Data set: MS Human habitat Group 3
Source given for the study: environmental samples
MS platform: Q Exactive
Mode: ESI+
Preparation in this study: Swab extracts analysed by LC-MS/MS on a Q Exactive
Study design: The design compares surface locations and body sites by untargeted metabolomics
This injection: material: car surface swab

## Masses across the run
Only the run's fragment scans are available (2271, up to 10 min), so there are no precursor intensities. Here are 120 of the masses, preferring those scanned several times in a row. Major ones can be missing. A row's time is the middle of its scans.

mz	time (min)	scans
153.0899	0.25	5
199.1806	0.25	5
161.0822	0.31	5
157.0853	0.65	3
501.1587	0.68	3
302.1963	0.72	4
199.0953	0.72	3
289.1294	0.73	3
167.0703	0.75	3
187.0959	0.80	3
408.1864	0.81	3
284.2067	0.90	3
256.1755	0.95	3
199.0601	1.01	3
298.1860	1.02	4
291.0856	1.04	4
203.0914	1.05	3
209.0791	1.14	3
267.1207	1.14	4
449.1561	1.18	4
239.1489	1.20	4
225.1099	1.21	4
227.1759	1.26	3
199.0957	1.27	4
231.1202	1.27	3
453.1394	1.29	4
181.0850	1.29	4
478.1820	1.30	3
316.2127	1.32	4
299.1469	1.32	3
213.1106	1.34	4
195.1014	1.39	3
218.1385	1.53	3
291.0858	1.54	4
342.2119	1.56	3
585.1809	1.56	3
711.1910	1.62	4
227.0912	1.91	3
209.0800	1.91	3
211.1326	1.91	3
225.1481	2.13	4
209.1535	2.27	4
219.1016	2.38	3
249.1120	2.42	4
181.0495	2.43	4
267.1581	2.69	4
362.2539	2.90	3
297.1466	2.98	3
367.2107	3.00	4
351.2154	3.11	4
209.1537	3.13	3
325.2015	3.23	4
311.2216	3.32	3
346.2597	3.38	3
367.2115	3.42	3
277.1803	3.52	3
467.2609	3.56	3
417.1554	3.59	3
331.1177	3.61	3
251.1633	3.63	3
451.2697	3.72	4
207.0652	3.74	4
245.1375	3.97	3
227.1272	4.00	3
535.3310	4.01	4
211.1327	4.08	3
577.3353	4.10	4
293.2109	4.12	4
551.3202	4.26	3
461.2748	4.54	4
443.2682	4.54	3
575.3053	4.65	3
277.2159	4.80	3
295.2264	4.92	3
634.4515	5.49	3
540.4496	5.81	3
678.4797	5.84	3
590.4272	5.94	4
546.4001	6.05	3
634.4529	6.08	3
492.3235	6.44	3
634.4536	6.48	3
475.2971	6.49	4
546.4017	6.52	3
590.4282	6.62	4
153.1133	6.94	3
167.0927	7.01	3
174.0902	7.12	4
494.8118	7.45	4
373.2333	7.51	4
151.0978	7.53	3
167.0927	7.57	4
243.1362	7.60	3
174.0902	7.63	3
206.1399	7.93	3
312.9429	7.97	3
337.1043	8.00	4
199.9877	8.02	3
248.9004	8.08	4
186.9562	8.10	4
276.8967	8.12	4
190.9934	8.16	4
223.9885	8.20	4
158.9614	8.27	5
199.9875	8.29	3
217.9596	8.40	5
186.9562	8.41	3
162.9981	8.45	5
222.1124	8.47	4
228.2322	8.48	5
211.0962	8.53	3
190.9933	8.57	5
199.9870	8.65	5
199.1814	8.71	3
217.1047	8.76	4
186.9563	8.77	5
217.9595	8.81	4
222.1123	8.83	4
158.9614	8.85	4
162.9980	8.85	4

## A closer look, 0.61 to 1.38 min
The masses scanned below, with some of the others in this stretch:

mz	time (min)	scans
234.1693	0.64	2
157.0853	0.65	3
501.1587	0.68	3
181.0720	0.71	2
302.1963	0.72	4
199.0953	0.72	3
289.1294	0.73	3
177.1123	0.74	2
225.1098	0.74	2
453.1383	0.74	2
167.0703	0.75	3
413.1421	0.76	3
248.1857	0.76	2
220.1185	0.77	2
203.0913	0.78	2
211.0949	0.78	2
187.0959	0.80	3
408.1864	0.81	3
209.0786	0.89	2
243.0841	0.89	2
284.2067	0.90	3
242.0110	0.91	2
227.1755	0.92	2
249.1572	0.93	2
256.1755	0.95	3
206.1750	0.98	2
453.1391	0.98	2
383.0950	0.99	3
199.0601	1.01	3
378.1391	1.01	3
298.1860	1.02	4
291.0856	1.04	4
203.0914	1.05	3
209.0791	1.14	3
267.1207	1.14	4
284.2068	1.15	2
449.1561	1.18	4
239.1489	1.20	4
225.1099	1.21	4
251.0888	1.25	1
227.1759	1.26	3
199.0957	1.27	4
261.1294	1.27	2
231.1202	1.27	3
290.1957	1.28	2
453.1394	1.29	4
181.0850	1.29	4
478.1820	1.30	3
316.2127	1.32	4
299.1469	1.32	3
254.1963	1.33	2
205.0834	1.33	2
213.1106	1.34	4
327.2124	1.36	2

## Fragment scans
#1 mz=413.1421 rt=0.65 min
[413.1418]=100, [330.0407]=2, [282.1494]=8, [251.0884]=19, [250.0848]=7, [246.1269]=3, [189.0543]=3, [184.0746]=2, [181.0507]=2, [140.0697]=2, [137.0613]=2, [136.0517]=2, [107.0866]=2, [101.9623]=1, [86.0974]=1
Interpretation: Composition C17H26NaO10+; not identified further. A better scan would help confirm this.

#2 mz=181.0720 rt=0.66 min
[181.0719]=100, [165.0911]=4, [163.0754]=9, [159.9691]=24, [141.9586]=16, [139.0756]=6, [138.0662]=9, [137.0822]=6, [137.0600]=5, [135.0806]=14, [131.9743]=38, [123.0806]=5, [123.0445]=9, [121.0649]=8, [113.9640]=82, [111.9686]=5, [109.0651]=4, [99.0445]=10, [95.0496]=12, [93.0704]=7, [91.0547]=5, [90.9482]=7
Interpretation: Ion formula probably C7H9N4O2+. Some main peaks are unassigned, so the spectrum may be mixed.

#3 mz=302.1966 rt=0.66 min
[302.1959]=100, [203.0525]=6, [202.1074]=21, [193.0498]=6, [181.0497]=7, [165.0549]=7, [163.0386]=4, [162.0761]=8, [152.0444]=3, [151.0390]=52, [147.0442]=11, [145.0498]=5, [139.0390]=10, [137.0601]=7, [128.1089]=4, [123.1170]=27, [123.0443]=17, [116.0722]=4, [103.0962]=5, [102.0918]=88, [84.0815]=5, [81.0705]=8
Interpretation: [M+H]+ of C15H27NO5; best candidate, uncertain: CC1(C)CC(OC(=O)CCC(=O)O)CC(C)(C)N1CCO. (p = 0.69).
Fragment ions: 81.0705 C6H9+; 84.0815 C5H10N+; 102.0918 C5H12NO+; 123.0443 C7H7O2+; 123.1170 C9H15+; 137.0601 C8H9O2+; 139.0390 C7H7O3+; 145.0498 C6H9O4+; 147.0442 C9H7O2+; 151.0390 C8H7O3+; 162.0761 C6H12NO4+; 163.0386 C9H7O3+; 165.0549 C9H9O3+; 202.1074 C9H16NO4+; 302.1959 C15H28NO5+ (precursor)
Chance of each structure for C15H27NO5 [M+H]+: 0.69 CC1(C)CC(OC(=O)CCC(=O)O)CC(C)(C)N1CCO; 0.31 not listed

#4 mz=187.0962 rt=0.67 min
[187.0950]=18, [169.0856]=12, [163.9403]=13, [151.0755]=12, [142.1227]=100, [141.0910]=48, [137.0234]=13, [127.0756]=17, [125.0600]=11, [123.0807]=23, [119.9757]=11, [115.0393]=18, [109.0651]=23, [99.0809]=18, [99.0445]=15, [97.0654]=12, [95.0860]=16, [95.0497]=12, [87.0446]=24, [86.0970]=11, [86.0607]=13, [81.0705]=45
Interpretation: Losses from the precursor: H2O to 169.0856, 2 H2O to 151.0755, CH2O2 to 141.0910, C2H4O2 to 127.0756. Small ions: 141.0910 C8H13O2+, 127.0756 C7H11O2+, 125.0600 C7H9O2+, 115.0393 C5H7O3+, 109.0651 C7H9O+, 99.0809 C6H11O+, 99.0445 C5H7O2+, 97.0654 C6H9O+, 95.0860 C7H11+, 95.0497 C6H7O+, 87.0446 C4H7O2+, 81.0705 C6H9+.

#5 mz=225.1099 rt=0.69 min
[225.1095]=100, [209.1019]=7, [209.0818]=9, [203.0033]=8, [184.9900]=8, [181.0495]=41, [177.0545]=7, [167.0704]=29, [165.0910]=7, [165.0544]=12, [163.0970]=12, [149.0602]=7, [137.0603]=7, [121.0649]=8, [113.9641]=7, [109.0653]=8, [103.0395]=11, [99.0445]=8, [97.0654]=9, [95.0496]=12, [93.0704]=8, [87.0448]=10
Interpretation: Ion formula probably C10H18NaO4+.

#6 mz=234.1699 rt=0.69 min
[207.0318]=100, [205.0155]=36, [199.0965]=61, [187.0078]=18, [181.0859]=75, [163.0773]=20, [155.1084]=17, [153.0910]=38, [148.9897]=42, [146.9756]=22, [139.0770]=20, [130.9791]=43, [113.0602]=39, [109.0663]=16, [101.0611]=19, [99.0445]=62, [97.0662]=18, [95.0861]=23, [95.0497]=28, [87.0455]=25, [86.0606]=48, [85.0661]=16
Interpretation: Ion formula probably C11H24NO4+. Some main peaks are unassigned, so the spectrum may be mixed.

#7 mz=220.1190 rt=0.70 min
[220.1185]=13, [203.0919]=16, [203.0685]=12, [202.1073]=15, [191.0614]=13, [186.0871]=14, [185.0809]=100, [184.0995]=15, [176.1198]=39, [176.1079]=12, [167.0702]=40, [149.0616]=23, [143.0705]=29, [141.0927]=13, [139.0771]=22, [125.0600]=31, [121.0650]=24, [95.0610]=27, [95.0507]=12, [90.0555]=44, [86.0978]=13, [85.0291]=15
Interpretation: Ion formula probably C9H18NO5+. (p = 0.87).
Fragment ions: 85.0291 C4H5O2+; 90.0555 C3H8NO2+; 121.0650 C8H9O+; 125.0600 C7H9O2+; 143.0705 C7H11O3+ (C2H7NO2 lost); 167.0702 C9H11O3+ (2 H2O + NH3 lost); 185.0809 C9H13O4+ (H2O + NH3 lost); 202.1073 C9H16NO4+ (H2O lost); 203.0919 C9H15O5+ (NH3 lost); 220.1185 C9H18NO5+ (precursor)

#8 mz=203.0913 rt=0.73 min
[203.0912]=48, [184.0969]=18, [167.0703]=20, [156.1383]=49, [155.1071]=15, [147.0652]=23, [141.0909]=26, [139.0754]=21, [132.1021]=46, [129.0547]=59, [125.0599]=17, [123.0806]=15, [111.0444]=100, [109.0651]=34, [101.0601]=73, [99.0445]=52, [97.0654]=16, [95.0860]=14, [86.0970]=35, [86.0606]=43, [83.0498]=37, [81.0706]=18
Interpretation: Losses from the precursor: 2 H2O to 167.0703, CH2O2 + H2O to 139.0754. Small ions: 155.1071 C9H15O2+, 147.0652 C6H11O4+, 141.0909 C8H13O2+, 129.0547 C6H9O3+, 125.0599 C7H9O2+, 111.0444 C6H7O2+, 109.0651 C7H9O+, 101.0601 C5H9O2+, 99.0445 C5H7O2+, 97.0654 C6H9O+, 95.0860 C7H11+, 86.0606 C4H8NO+, 83.0498 C5H7O+, 81.0706 C6H9+.

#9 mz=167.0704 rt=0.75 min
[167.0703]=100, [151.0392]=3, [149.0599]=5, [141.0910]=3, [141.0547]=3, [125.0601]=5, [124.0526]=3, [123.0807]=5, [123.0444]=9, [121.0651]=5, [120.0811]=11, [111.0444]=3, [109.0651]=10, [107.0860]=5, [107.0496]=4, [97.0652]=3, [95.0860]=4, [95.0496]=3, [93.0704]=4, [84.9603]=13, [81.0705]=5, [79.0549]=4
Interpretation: Losses from the precursor: H2O to 149.0599, C2H2O to 125.0601, CH2O2 to 121.0651, C3H2O3 to 81.0705. Small ions: 141.0547 C7H9O3+, 125.0601 C7H9O2+, 123.0444 C7H7O2+, 121.0651 C8H9O+, 111.0444 C6H7O2+, 109.0651 C7H9O+, 107.0860 C8H11+, 107.0496 C7H7O+, 97.0652 C6H9O+, 95.0860 C7H11+, 95.0496 C6H7O+, 93.0704 C7H9+, 81.0705 C6H9+, 79.0549 C6H7+.

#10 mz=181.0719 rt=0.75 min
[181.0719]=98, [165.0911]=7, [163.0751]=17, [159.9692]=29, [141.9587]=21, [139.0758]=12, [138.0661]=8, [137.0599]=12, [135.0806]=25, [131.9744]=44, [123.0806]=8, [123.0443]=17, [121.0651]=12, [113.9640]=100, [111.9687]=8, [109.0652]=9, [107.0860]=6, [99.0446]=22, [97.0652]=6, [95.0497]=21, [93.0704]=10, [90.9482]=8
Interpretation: Ion formula probably C7H9N4O2+. Some main peaks are unassigned, so the spectrum may be mixed.

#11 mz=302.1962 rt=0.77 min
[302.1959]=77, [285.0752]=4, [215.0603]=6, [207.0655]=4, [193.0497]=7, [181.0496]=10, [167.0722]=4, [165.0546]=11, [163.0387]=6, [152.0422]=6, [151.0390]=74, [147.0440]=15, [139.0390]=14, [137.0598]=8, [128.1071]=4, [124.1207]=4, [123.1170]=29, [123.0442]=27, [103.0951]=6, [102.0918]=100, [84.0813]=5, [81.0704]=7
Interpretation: Likely CC1(C)CC(OC(=O)CCC(=O)O)CC(C)(C)N1CCO (C15H27NO5, [M+H]+). (p = 0.70).
Fragment ions: 81.0704 C6H9+; 84.0813 C5H10N+ tetrahydropyridinium (piperidine type); 102.0918 C5H12NO+; 123.0442 C7H7O2+; 123.1170 C9H15+; 128.1071 C7H14NO+; 137.0598 C8H9O2+; 139.0390 C7H7O3+; 147.0440 C9H7O2+; 151.0390 C8H7O3+; 163.0387 C9H7O3+; 165.0546 C9H9O3+; 302.1959 C15H28NO5+ (precursor)
Chance of each structure for C15H27NO5 [M+H]+: 0.70 CC1(C)CC(OC(=O)CCC(=O)O)CC(C)(C)N1CCO; 0.30 not listed

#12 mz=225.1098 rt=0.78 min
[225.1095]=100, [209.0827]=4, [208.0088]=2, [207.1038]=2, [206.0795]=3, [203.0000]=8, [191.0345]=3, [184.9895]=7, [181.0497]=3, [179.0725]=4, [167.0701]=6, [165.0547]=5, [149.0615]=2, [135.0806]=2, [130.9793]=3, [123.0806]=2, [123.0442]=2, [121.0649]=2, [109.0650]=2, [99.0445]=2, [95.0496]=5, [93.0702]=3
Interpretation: Ion formula probably C10H18NaO4+. A better scan would help confirm this.

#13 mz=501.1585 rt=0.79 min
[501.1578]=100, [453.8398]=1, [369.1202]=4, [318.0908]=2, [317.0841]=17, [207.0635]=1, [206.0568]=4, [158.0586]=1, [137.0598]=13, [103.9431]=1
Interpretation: [M+Na]+ of C20H30O13; a weak lead is COc1cc(OC)c(OC2OC(COC3OCC(O)(CO)C3O)C(O)C(O)C2O)c(OC)c1 or something close to it. (p = 0.51).
Fragment ions: 137.0598 C8H9O2+; 206.0568 C11H10O4+•; 207.0635 C9H12NaO4+; 317.0841 C11H18NaO9+; 501.1578 C20H30NaO13+ (precursor)

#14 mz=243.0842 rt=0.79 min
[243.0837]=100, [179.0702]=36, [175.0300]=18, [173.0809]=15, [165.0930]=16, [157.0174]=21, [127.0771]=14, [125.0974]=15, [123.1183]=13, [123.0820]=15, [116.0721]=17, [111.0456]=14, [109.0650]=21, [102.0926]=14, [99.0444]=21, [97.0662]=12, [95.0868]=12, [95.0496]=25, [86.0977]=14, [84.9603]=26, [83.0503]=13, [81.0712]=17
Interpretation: Small ions: 99.0444 C5H7O2+.

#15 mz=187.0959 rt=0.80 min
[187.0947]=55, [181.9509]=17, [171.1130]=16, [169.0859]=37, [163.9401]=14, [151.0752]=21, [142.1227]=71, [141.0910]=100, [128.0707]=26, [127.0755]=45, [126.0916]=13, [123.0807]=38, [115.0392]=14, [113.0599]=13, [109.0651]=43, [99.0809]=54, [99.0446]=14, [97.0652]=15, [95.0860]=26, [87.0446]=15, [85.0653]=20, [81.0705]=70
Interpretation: Losses from the precursor: H2O to 169.0859, 2 H2O to 151.0752, CH2O2 to 141.0910, C2H4O2 to 127.0755. Small ions: 141.0910 C8H13O2+, 128.0707 C6H10NO2+, 127.0755 C7H11O2+, 126.0916 C7H12NO+, 115.0392 C5H7O3+, 113.0599 C6H9O2+, 109.0651 C7H9O+, 99.0809 C6H11O+, 99.0446 C5H7O2+, 97.0652 C6H9O+, 95.0860 C7H11+, 87.0446 C4H7O2+, 85.0653 C5H9O+, 81.0705 C6H9+.

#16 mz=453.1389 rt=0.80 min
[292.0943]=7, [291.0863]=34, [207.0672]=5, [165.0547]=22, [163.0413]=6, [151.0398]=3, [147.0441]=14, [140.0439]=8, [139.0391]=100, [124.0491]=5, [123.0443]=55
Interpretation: [M+H]+ of C21H24O11; a weak lead is Catechin 7-O-glucopyranoside, OCC1OC(Oc2cc(O)c3c(c2)OC(c2ccc(O)c(O)c2)C(O)C3)C(O)C(O)C1O or something close to it. (p = 0.50). Likely class: Flavonoids.
Fragment ions: 123.0443 C7H7O2+; 139.0391 C7H7O3+; 147.0441 C9H7O2+; 165.0547 C9H9O3+; 291.0863 C15H15O6+

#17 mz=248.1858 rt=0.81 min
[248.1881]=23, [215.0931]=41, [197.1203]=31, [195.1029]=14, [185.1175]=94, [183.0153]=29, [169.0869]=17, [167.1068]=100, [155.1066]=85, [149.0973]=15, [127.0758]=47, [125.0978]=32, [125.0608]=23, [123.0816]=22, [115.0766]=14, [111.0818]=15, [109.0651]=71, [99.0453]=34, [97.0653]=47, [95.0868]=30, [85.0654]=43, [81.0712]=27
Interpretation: Ion C12H26NO4+, likely [M+NH4]+ of C12H22O4; structure open. (p = 0.80).
Fragment ions: 85.0654 C5H9O+; 97.0653 C6H9O+; 109.0651 C7H9O+; 125.0608 C7H9O2+; 127.0758 C7H11O2+; 149.0973 C10H13O+; 155.1066 C9H15O2+; 167.1068 C10H15O2+; 185.1175 C10H17O3+; 248.1881 C12H26NO4+ (precursor)

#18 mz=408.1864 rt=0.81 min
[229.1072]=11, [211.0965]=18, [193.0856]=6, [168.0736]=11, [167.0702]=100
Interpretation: [M+NH4]+ of C17H26O10; a weak lead is COc1cc(CC(O)CO)cc(OC)c1OC1OC(CO)C(O)C(O)C1O or something close to it. (p = 0.53).
Fragment ions: 167.0702 C9H11O3+; 193.0856 C11H13O3+; 211.0965 C11H15O4+; 229.1072 C11H17O5+

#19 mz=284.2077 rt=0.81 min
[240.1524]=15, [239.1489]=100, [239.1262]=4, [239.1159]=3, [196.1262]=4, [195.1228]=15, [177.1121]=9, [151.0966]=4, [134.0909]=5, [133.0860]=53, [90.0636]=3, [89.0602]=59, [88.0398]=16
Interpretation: [M+NH4]+ of C12H26O6; best candidate, uncertain: 3,6,9,12,15-Pentaoxaheptadecan-1-ol, CCOCCOCCOCCOCCOCCO. (p = 0.54). Likely class: Organooxygen compounds.
Fragment ions: 89.0602 C4H9O2+; 151.0966 C6H15O4+; 195.1228 C8H19O5+ (C4H11NO lost); 239.1489 C10H23O6+ (C2H7N lost)
Chance of each structure for C12H26O6 [M+NH4]+: 0.54 3,6,9,12,15-Pentaoxaheptadecan-1-ol, CCOCCOCCOCCOCCOCCO; 0.46 not listed

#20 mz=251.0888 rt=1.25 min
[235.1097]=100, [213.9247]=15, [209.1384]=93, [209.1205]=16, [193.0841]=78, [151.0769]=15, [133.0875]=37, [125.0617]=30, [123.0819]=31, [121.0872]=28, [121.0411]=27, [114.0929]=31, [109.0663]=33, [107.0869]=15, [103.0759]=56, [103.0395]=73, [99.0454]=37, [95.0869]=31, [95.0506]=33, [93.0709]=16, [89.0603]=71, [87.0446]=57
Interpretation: Composition C11H16NaO5+; not identified further. This ion alone may not settle the call.

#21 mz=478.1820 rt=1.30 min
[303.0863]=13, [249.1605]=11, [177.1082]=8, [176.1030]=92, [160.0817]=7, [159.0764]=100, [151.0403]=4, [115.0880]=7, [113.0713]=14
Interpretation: Small ions: 159.0764 C6H11N2O3+, 113.0713 C5H9N2O+.

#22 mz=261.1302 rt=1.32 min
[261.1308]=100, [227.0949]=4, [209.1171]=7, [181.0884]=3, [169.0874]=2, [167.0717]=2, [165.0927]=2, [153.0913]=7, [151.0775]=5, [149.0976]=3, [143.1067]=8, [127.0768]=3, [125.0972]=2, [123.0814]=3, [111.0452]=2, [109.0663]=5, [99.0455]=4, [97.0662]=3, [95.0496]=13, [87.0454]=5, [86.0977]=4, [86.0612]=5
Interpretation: Small ions: 95.0496 C6H7O+.

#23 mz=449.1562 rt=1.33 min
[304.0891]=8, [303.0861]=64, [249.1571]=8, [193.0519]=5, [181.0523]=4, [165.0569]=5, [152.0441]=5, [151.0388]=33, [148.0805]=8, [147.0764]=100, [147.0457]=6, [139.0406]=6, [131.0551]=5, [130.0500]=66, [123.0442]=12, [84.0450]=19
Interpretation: Ion C21H25N2O9+, likely [M+H]+ of C21H24N2O9; structure open. (p = 0.88).
Fragment ions: 84.0450 C4H6NO+; 123.0442 C7H7O2+; 130.0500 C5H8NO3+; 147.0764 C5H11N2O3+; 151.0388 C8H7O3+; 303.0861 C16H15O6+
Chance of each structure for C21H24N2O9 [M+H]+: 0.15 NC(=O)CCC(NCc1c(O)cc(O)c2c1OC(c1ccc(O)c(O)c1)C(O)C2)C(=O)O (in silico); 0.85 not listed

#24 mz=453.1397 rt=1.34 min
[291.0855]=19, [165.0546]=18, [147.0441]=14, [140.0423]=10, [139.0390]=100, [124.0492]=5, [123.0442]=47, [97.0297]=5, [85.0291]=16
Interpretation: [M+H]+ of C21H24O11; a weak lead is Catechin 7-O-glucopyranoside, OCC1OC(Oc2cc(O)c3c(c2)OC(c2ccc(O)c(O)c2)C(O)C3)C(O)C(O)C1O or something close to it. (p = 0.50).
Fragment ions: 85.0291 C4H5O2+; 123.0442 C7H7O2+; 139.0390 C7H7O3+; 147.0441 C9H7O2+; 165.0546 C9H9O3+

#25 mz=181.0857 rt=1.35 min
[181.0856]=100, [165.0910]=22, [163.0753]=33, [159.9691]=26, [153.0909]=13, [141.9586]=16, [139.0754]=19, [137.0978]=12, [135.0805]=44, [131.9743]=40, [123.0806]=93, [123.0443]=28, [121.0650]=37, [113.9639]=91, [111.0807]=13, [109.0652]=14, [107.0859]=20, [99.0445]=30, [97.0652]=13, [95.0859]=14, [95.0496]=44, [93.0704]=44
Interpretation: Ion formula probably C10H13O3+. (p = 0.88).
Fragment ions: 93.0704 C7H9+ (C3H4O3 lost); 95.0496 C6H7O+ (C4H6O2 lost); 95.0859 C7H11+ (C3H2O3 lost); 97.0652 C6H9O+ (C4H4O2 lost); 99.0445 C5H7O2+ (C5H6O lost); 107.0859 C8H11+ (C2H2O3 lost); 109.0652 C7H9O+ (C3H4O2 lost); 111.0807 C7H11O+ (C3H2O2 lost); 121.0650 C8H9O+ (C2H4O2 lost); 123.0443 C7H7O2+ (C3H6O lost); 139.0754 C8H11O2+ (C2H2O lost); 153.0909 C9H13O2+ (CO lost); 163.0753 C10H11O2+ (H2O lost); 181.0856 C10H13O3+ (precursor)

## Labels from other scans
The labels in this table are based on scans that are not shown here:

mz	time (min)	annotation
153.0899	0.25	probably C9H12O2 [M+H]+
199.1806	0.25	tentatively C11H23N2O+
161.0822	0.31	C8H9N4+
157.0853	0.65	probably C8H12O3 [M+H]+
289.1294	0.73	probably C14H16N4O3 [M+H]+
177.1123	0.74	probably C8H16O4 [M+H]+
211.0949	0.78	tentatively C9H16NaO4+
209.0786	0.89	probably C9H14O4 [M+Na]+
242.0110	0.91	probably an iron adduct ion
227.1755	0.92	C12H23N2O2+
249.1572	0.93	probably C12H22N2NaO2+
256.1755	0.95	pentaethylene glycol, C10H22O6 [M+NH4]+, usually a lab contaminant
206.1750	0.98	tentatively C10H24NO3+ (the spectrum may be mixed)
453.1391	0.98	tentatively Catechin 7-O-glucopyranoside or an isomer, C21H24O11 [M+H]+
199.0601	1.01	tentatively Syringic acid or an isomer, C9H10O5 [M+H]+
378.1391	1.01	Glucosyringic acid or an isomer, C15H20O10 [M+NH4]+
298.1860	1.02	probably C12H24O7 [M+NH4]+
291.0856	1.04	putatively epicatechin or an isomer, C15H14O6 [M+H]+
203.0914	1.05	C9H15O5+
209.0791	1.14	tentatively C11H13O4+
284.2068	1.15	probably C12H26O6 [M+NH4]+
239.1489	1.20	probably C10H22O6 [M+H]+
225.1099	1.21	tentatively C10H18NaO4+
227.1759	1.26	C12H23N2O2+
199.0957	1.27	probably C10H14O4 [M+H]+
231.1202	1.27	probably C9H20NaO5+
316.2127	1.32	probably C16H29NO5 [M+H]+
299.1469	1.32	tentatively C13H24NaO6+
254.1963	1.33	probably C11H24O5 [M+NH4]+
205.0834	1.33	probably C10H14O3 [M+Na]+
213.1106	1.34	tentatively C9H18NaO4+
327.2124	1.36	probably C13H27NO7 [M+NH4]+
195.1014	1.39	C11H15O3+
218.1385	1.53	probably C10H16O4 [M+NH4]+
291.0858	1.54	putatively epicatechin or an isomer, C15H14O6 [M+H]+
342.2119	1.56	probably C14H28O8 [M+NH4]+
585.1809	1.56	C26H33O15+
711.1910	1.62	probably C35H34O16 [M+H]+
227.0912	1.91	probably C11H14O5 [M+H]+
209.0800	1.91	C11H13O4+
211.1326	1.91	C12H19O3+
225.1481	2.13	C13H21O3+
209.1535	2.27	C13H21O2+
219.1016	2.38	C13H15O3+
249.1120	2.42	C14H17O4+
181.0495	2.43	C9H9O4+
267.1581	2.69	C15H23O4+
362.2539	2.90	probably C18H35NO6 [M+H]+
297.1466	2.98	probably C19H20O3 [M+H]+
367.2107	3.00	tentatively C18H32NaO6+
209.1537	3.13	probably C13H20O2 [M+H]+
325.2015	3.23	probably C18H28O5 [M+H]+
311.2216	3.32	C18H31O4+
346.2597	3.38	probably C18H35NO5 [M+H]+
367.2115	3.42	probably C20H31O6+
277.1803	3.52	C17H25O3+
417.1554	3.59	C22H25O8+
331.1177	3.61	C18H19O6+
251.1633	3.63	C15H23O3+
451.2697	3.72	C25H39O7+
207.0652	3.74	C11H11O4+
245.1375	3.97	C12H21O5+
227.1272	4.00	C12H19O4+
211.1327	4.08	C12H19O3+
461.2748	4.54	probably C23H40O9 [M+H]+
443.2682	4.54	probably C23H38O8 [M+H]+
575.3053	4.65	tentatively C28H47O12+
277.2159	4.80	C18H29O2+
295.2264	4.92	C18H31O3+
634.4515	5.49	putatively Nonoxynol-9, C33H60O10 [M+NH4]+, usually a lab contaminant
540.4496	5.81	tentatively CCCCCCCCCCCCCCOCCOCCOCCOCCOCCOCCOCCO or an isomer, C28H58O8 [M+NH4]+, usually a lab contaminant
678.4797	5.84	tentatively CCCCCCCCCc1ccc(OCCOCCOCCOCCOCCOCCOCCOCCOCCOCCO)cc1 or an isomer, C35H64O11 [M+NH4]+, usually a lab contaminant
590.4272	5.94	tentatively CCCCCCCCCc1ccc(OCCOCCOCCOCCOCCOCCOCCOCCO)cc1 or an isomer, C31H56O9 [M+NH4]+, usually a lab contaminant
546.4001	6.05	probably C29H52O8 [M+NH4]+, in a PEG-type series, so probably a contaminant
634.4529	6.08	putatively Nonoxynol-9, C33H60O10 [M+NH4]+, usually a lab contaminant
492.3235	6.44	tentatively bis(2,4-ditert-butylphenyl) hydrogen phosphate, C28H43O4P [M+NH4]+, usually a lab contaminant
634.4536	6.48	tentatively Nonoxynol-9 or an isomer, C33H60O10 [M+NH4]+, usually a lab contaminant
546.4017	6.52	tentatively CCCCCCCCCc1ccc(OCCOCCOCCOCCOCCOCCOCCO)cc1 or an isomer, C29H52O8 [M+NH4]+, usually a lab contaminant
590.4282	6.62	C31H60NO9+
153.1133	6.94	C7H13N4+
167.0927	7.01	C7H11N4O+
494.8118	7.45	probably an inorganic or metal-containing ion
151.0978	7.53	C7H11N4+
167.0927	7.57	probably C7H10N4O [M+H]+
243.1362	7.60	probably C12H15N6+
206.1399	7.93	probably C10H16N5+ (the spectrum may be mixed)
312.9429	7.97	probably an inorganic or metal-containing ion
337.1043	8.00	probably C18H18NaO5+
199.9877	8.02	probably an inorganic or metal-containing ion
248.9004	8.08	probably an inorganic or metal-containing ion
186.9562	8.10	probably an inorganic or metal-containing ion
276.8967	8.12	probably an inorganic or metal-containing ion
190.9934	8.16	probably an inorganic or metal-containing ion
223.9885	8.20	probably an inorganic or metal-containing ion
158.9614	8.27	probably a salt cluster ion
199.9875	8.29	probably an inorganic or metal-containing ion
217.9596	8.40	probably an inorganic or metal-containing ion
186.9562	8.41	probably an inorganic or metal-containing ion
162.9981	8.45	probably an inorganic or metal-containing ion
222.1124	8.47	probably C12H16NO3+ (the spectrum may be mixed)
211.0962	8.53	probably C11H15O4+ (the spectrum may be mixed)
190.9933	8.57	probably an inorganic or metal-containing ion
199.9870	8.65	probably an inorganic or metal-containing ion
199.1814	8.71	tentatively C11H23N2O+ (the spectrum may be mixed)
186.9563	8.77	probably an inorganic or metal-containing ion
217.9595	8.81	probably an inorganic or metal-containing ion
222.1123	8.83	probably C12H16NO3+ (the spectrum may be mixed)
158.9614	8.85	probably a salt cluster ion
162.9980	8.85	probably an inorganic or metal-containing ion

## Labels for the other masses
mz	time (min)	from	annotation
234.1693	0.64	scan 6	tentatively C11H24NO4+ (the spectrum may be mixed)
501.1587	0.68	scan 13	tentatively COc1cc(OC)c(OC2OC(COC3OCC(O)(CO)C3O)C(O)C(O)C2O)c(OC)c1 or an isomer, C20H30O13 [M+Na]+
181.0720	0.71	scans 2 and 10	tentatively C7H9N4O2+ (the spectrum may be mixed)
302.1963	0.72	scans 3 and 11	likely CC1(C)CC(OC(=O)CCC(=O)O)CC(C)(C)N1CCO, C15H27NO5 [M+H]+, usually a lab contaminant
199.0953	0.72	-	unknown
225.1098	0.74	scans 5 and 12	tentatively C10H18NaO4+
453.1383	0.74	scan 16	tentatively Catechin 7-O-glucopyranoside or an isomer, C21H24O11 [M+H]+
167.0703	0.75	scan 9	unknown
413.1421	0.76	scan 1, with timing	probably [M+Na]+ of the molecule that gives 408.1864 (tentatively COc1cc(CC(O)CO)cc(OC)c1OC1OC(CO)C(O)C(O)C1O or an isomer)
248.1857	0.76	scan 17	probably C12H22O4 [M+NH4]+
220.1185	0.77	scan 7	tentatively C9H18NO5+
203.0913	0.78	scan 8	unknown
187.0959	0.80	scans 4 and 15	unknown
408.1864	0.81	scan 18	tentatively COc1cc(CC(O)CO)cc(OC)c1OC1OC(CO)C(O)C(O)C1O or an isomer, C17H26O10 [M+NH4]+
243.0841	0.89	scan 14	unknown
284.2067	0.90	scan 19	tentatively 3,6,9,12,15-Pentaoxaheptadecan-1-ol, C12H26O6 [M+NH4]+, usually a lab contaminant
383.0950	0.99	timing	probably [M+Na]+ of the molecule that gives 378.1391 (Glucosyringic acid or an isomer)
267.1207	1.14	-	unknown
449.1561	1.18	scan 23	probably C21H24N2O9 [M+H]+
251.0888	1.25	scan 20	probably C11H16NaO5+
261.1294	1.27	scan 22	unknown
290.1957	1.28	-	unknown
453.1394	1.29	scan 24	tentatively Catechin 7-O-glucopyranoside or an isomer, C21H24O11 [M+H]+
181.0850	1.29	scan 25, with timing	probably [M+H-H2O]+ of the molecule that gives 199.0957 (C10H14O4)
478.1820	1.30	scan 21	unknown
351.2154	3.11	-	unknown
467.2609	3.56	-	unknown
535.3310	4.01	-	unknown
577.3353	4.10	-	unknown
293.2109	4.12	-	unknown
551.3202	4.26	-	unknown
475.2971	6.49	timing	probably [M+H]+ of the molecule that gives 492.3235 (C28H43O4P), usually a lab contaminant
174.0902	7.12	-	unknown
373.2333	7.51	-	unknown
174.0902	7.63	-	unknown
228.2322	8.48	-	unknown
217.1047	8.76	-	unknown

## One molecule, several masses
- At 0.81 min, 2 masses probably come from one molecule, tentatively COc1cc(CC(O)CO)cc(OC)c1OC1OC(CO)C(O)C(O)C1O or an isomer (C17H26O10): 408.1864 [M+NH4]+ and 413.1421 [M+Na]+.
- At 1.01 min, 2 masses probably come from one molecule, Glucosyringic acid or an isomer (C15H20O10): 378.1391 [M+NH4]+ and 383.0950 [M+Na]+.
- At 1.27 min, 2 masses probably come from one molecule, C10H14O4: 199.0957 [M+H]+ and 181.0850 [M+H-H2O]+.
- At 6.44 min, 2 masses probably come from one molecule, tentatively bis(2,4-ditert-butylphenyl) hydrogen phosphate (C28H43O4P), usually a lab contaminant: 492.3235 [M+NH4]+ and 475.2971 [M+H]+.